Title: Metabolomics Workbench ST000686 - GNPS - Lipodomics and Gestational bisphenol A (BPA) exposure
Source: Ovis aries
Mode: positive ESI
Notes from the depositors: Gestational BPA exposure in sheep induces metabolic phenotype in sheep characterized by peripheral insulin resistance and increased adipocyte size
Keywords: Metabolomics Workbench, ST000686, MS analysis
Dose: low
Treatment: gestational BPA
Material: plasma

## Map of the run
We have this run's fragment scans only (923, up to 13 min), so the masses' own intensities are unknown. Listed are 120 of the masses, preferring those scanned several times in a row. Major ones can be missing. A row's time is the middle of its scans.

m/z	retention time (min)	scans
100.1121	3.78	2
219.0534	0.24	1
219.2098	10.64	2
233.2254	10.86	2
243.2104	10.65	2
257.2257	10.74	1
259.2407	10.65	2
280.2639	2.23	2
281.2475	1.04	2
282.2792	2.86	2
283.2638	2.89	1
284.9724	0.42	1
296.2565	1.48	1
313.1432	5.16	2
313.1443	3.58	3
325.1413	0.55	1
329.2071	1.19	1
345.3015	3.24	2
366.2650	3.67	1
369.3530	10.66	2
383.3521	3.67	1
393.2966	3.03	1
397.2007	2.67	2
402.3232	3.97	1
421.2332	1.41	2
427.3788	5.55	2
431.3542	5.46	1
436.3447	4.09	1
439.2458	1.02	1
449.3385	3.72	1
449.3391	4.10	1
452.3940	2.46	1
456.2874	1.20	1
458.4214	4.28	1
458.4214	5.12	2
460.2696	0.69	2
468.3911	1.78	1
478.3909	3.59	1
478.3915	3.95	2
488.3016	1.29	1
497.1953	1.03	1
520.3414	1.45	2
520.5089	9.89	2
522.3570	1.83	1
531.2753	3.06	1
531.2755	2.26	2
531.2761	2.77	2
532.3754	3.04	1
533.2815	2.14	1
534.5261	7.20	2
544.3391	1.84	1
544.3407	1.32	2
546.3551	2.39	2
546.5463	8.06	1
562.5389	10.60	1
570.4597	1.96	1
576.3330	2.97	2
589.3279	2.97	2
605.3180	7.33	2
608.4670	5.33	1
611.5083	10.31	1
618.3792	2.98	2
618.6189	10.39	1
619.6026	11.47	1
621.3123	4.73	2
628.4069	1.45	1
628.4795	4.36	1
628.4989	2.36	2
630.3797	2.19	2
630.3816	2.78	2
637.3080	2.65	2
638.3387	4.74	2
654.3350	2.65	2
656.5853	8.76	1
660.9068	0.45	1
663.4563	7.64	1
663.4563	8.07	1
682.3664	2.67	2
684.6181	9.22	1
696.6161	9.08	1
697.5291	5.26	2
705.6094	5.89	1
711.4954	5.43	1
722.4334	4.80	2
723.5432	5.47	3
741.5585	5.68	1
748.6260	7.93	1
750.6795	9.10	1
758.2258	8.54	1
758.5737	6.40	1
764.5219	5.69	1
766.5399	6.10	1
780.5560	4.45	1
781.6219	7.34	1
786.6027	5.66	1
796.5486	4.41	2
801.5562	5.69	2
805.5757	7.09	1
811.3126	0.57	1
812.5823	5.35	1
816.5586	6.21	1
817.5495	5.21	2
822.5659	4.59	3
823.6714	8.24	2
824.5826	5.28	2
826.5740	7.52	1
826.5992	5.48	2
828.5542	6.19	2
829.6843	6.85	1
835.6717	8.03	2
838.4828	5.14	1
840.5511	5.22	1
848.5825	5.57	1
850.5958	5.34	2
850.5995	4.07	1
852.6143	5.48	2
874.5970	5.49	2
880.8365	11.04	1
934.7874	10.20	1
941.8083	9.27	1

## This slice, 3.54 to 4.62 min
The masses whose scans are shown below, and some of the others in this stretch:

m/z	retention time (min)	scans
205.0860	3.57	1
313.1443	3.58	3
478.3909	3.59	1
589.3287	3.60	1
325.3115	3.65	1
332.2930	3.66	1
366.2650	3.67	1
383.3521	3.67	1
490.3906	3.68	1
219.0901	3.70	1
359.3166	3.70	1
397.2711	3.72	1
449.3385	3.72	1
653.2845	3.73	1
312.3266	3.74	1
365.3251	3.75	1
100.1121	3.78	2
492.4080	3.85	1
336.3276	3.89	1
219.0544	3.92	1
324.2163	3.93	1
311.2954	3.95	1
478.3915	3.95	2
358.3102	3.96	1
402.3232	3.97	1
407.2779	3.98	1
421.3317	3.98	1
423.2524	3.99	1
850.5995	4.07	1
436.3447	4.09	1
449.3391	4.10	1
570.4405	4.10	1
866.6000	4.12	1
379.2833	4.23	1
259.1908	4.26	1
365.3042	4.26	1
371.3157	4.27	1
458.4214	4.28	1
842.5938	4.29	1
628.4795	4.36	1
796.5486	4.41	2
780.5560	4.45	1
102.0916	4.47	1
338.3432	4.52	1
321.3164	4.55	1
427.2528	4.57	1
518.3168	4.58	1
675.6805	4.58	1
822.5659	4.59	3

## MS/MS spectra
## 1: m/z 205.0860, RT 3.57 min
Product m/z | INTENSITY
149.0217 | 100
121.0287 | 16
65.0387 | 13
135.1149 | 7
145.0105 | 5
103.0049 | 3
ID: The ion is C12H13O3+. A better scan would help confirm this. Much of the strong signal is not assigned to this ion.

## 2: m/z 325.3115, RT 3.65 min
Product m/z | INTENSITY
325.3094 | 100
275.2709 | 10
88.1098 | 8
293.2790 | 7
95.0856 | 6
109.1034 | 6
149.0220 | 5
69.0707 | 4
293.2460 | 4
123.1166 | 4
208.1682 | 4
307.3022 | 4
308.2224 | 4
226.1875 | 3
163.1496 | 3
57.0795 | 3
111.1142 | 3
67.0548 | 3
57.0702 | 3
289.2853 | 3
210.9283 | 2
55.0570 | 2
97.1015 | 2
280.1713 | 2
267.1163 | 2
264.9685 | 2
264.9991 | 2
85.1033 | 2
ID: The ion is C21H41O2+.

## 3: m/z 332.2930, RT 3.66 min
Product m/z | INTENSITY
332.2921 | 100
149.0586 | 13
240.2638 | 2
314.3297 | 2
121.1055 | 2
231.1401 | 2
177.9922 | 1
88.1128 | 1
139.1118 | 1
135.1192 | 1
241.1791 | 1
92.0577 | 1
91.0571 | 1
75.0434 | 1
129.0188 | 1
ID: Tentative composition C20H39NNaO+. Another ion of the same compound would help confirm this.

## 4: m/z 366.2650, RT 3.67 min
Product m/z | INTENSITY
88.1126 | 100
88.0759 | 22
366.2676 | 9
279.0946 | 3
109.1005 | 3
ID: Tentative composition C21H36NO4+. A better scan would help confirm this.
Peaks: 366.2676 C21H36NO4+ precursor | 88.1126 C5H14N+ | 88.0759 C4H10NO+

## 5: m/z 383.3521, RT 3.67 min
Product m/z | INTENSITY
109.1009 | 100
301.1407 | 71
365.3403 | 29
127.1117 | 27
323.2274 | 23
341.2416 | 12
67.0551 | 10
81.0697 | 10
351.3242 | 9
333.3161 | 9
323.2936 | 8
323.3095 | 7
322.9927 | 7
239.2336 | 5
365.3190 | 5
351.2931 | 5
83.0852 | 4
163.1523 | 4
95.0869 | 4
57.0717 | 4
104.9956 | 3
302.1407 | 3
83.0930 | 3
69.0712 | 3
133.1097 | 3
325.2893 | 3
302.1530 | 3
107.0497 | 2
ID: Tentative composition C24H47O3+.
Structure candidates for C24H46O3 [M+H]+, most likely first: CCC=CCC(O)CCOC(=O)CCCCCCCCCCCCCCC (in silico), p=0.04 | 4-(oxolan-2-yl)butan-2-yl hexadecanoate, CCCCCCCCCCCCCCCC(=O)OC(C)CCC1CCCO1, p=0.04 | CCCCCCCCCCCCCCCC(=O)OC1CCC(C)OC1(C)C (in silico), p=0.03 | none of these, p=0.89
Peaks: 365.3403 C24H45O2+ loss of H2O | 351.3242 C23H43O2+ loss of CH4O | 333.3161 C23H41O+ | 323.2936 C21H39O2+ loss of C3H8O | 127.1117 C8H15O+ | 109.1009 C8H13+ | 83.0852 C6H11+ | 81.0697 C6H9+ | 67.0551 C5H7+

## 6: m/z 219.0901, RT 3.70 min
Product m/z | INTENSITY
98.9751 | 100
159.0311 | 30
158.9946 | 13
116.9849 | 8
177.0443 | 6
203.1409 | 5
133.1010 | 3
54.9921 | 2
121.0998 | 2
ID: Reads as metal adduct ion.

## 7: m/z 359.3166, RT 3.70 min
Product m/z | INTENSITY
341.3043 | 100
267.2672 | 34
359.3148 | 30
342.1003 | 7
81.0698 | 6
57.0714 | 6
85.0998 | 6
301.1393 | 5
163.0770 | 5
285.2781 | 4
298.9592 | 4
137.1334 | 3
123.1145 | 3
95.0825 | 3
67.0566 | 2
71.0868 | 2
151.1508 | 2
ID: Probably MG 18:0, C21H42O4, as [M+H]+.
Peaks: 359.3148 C21H43O4+ precursor | 341.3043 C21H41O3+ loss of H2O | 285.2781 C18H37O2+ loss of C3H6O2 | 267.2672 C18H35O+ loss of C3H8O3 | 85.0998 C6H13+ | 81.0698 C6H9+

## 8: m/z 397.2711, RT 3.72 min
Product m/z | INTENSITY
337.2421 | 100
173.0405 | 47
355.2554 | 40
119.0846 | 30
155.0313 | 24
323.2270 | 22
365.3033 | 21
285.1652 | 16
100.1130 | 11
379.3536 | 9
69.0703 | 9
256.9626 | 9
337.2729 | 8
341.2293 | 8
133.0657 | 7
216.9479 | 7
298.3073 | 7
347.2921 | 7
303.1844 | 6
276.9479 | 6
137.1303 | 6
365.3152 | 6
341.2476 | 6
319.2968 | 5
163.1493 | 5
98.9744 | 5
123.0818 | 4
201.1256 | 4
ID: Comes out with scan 7, and together they fit one molecule, C21H42O4, as [M+H]+ there and [M+K]+ here. Going by this scan only: Fragments with one fitting formula: 100.1130 C6H14N+, 69.0703 C5H9+. No confident formula. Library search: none.

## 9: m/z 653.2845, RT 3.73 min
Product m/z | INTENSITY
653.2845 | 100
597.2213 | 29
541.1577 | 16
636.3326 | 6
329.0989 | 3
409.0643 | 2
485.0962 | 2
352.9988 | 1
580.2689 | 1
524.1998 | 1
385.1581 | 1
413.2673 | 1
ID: Formula only (level 4): C36H39F3N2O6, [M+H]+.
Peaks: 653.2845 C36H40F3N2O6+ precursor | 597.2213 C32H32F3N2O6+ loss of C4H8 | 541.1577 C28H24F3N2O6+ loss of C8H16 | 485.0962 C24H16F3N2O6+ loss of C12H24

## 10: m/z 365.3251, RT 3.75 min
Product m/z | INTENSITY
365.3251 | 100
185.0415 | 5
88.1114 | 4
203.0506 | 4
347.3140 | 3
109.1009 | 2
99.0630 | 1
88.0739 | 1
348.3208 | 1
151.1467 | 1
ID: Precursor loses H2O to 347.3140. Fragments with one fitting formula: 109.1009 C8H13+, 88.1114 C5H14N+. No confident formula. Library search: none.

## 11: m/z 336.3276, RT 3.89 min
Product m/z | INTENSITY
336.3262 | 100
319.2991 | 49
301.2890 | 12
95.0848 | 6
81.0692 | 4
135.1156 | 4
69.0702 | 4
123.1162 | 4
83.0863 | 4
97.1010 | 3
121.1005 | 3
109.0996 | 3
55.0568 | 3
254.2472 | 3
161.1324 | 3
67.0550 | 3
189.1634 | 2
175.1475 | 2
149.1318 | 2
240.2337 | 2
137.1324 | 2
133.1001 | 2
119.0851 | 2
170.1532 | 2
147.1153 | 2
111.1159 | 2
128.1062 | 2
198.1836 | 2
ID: The ion is C22H42NO+.
Peaks: 336.3262 C22H42NO+ precursor | 319.2991 C22H39O+ loss of NH3 | 301.2890 C22H37+ loss of H2O + NH3 | 254.2472 C16H32NO+ loss of C6H10 | 240.2337 C15H30NO+ loss of C7H12 | 175.1475 C13H19+ | 161.1324 C12H17+ | 149.1318 C11H17+ loss of C11H25NO | 137.1324 C10H17+ loss of C12H25NO | 135.1156 C10H15+ | 133.1001 C10H13+ | 123.1162 C9H15+ | 121.1005 C9H13+ | 109.0996 C8H13+ | 97.1010 C7H13+ | 95.0848 C7H11+ | 83.0863 C6H11+ | 81.0692 C6H9+ | 69.0702 C5H9+ | 67.0550 C5H7+

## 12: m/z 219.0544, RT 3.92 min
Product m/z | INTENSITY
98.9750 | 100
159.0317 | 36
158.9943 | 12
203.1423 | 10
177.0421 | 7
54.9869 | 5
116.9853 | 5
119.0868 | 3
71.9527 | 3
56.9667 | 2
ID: Reads as metal adduct ion.

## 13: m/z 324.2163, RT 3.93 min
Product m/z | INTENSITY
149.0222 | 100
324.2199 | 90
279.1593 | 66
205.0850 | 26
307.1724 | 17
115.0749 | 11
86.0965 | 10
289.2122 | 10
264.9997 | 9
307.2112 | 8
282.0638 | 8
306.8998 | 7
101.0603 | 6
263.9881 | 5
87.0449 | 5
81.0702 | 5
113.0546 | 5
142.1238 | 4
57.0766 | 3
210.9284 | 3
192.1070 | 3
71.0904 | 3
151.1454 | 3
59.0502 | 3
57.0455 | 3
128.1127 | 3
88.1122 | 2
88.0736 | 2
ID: Tentative composition C18H30NO4+. This spectrum alone may not be enough to confirm it.
Structure candidates for C18H26O4 [M+NH4]+, most likely first: Dipentyl phthalate, CCCCCOC(=O)c1ccccc1C(=O)OCCCCC, p=0.17 | none of these, p=0.83
Peaks: 324.2199 C18H30NO4+ precursor | 279.1593 C16H23O4+ loss of C2H7N | 149.0222 C8H5O3+ | 115.0749 C6H11O2+ | 101.0603 C5H9O2+ | 87.0449 C4H7O2+ | 81.0702 C6H9+

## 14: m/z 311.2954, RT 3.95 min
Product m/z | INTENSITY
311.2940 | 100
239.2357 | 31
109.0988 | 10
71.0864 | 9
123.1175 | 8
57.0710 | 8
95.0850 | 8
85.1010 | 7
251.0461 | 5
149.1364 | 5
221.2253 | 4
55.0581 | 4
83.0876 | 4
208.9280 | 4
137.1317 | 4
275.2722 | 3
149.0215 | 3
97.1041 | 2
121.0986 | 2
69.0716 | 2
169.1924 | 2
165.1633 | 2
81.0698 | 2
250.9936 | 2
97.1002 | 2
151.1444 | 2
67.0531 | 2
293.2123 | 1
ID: The ion is C20H39O2+.
Peaks: 311.2940 C20H39O2+ precursor | 275.2722 C20H35+ loss of 2 H2O | 239.2357 C16H31O+ loss of C4H8O | 221.2253 C16H29+ loss of C4H10O2 | 165.1633 C12H21+ loss of C8H18O2 | 137.1317 C10H17+ loss of C10H22O2 | 123.1175 C9H15+ loss of C11H24O2 | 97.1002 C7H13+ | 95.0850 C7H11+ | 85.1010 C6H13+ | 81.0698 C6H9+ | 71.0864 C5H11+ | 67.0531 C5H7+ | 57.0710 C4H9+

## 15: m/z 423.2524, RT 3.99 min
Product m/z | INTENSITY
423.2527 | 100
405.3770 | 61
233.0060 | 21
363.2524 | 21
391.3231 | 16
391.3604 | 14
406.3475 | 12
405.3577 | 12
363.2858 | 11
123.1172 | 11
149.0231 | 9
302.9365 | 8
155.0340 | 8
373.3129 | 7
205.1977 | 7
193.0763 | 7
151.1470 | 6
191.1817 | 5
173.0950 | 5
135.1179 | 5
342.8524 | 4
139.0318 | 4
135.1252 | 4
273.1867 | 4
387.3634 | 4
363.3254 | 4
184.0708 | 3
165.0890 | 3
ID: Fragments with one fitting formula: 135.1179 C10H15+, 123.1172 C9H15+. No confident formula. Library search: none.

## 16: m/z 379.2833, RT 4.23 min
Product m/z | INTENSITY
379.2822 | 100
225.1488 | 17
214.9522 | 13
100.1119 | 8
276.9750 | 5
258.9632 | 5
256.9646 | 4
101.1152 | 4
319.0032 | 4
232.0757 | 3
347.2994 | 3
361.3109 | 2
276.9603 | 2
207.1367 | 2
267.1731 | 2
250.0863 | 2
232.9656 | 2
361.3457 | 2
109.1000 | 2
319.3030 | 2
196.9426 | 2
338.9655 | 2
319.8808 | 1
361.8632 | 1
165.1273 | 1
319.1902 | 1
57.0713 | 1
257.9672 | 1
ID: Tentative composition C21H40NaO4+. Another ion of the same compound would help confirm this.

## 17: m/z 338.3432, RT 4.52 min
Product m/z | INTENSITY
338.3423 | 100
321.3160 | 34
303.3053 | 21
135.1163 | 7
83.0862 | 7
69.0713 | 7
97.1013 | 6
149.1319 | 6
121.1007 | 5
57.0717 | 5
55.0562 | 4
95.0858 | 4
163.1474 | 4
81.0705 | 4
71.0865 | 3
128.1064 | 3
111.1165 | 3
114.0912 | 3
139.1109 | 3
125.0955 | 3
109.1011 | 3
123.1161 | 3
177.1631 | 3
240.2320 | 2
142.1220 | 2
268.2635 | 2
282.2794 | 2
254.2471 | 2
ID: FA 22:1 amide, C22H43NO, [M+H]+ (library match). Belongs to fatty acid amide.
Peaks: 338.3423 C22H44NO+ precursor | 321.3160 C22H41O+ loss of NH3 | 303.3053 C22H39+ loss of H2O + NH3 | 254.2471 C16H32NO+ loss of C6H12 | 240.2320 C15H30NO+ loss of C7H14 | 177.1631 C13H21+ | 163.1474 C12H19+ | 149.1319 C11H17+ | 142.1220 C8H16NO+ loss of C14H28 | 139.1109 C9H15O+ loss of C13H29N | 135.1163 C10H15+ | 128.1064 C7H14NO+ | 125.0955 C8H13O+ | 123.1161 C9H15+ | 121.1007 C9H13+ | 114.0912 C6H12NO+ | 111.1165 C8H15+ | 109.1011 C8H13+ | 97.1013 C7H13+ | 95.0858 C7H11+ | 83.0862 C6H11+ | 81.0705 C6H9+ | 71.0865 C5H11+

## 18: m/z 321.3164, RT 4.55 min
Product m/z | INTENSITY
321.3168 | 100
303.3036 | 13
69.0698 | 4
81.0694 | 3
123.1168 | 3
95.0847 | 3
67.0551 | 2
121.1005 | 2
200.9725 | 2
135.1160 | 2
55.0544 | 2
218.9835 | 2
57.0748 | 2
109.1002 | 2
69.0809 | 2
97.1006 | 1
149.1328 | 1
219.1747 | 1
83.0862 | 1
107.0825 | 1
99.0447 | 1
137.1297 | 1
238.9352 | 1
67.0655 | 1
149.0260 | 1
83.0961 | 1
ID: Appears at about the same time as scan 17, and the two masses fit one molecule, C22H43NO, as [M+H]+ there and [M+H-NH3]+ here. That would make the ion C22H41O+.
Peaks: 321.3168 C22H41O+ precursor | 303.3036 C22H39+ loss of H2O | 149.1328 C11H17+ loss of C11H24O | 135.1160 C10H15+ loss of C12H26O | 123.1168 C9H15+ loss of C13H26O | 121.1005 C9H13+ | 109.1002 C8H13+ | 97.1006 C7H13+ | 95.0847 C7H11+ | 83.0862 C6H11+ | 81.0694 C6H9+ | 69.0698 C5H9+ | 67.0551 C5H7+ | 55.0544 C4H7+

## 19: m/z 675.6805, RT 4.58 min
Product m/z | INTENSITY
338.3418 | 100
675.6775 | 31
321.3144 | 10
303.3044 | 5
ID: Appears at about the same time as scan 17, and the two masses fit one molecule, C22H43NO, as [M+H]+ there and [2M+H]+ here. That would make the ion C44H87N2O2+.
Peaks: 675.6775 C44H87N2O2+ precursor | 338.3418 C22H44NO+ | 321.3144 C22H41O+ | 303.3044 C22H39+

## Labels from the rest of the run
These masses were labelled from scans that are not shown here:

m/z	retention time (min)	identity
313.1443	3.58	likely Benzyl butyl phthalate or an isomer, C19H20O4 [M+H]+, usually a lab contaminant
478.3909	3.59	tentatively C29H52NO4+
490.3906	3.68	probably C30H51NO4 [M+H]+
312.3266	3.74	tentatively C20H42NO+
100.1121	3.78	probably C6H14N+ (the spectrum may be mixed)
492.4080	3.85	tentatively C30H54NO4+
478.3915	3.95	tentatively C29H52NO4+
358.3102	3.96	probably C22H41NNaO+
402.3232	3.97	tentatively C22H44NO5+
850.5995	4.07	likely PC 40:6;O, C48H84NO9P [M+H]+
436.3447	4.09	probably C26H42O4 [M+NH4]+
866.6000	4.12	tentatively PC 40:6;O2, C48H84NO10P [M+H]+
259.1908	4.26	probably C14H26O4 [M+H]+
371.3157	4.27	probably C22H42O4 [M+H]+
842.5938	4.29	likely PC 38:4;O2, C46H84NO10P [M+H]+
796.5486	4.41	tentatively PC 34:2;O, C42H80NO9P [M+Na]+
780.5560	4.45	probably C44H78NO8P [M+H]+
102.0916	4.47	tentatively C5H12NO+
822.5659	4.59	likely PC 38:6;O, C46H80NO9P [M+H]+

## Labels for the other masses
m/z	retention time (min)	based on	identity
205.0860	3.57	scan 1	probably C12H13O3+ (the spectrum may be mixed)
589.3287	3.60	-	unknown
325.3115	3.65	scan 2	probably C21H41O2+
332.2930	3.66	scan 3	tentatively C20H39NNaO+
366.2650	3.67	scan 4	tentatively C21H36NO4+
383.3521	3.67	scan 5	tentatively C24H47O3+
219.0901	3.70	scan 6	probably a metal adduct ion
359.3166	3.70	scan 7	likely MG 18:0, C21H42O4 [M+H]+
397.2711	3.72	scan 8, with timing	probably [M+K]+ of the molecule that gives 359.3166 (likely MG 18:0)
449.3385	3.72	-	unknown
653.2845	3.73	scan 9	probably C36H39F3N2O6 [M+H]+
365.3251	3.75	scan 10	unknown
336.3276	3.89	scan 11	C22H42NO+
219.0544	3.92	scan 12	probably a metal adduct ion
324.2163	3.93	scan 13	tentatively C18H30NO4+
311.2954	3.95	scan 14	C20H39O2+
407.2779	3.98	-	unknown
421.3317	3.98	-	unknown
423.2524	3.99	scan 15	unknown
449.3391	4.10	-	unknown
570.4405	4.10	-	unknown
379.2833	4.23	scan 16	tentatively C21H40NaO4+
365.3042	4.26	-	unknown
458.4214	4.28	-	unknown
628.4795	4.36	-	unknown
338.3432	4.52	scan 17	putatively FA 22:1 amide, C22H43NO [M+H]+, usually a lab contaminant
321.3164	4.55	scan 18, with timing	probably [M+H-NH3]+ of the molecule that gives 338.3432 (putatively FA 22:1 amide), usually a lab contaminant
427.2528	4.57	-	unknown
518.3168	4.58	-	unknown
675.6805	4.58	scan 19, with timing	probably [2M+H]+ of the molecule that gives 338.3432 (putatively FA 22:1 amide), usually a lab contaminant

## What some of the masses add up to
- At 3.70 min, 2 masses probably come from one molecule, likely MG 18:0 (C21H42O4): 359.3166 [M+H]+ and 397.2711 [M+K]+.
- At 4.52 min, 3 masses probably come from one molecule, putatively FA 22:1 amide (C22H43NO), usually a lab contaminant: 338.3432 [M+H]+, 675.6805 [2M+H]+ and 321.3164 [M+H-NH3]+.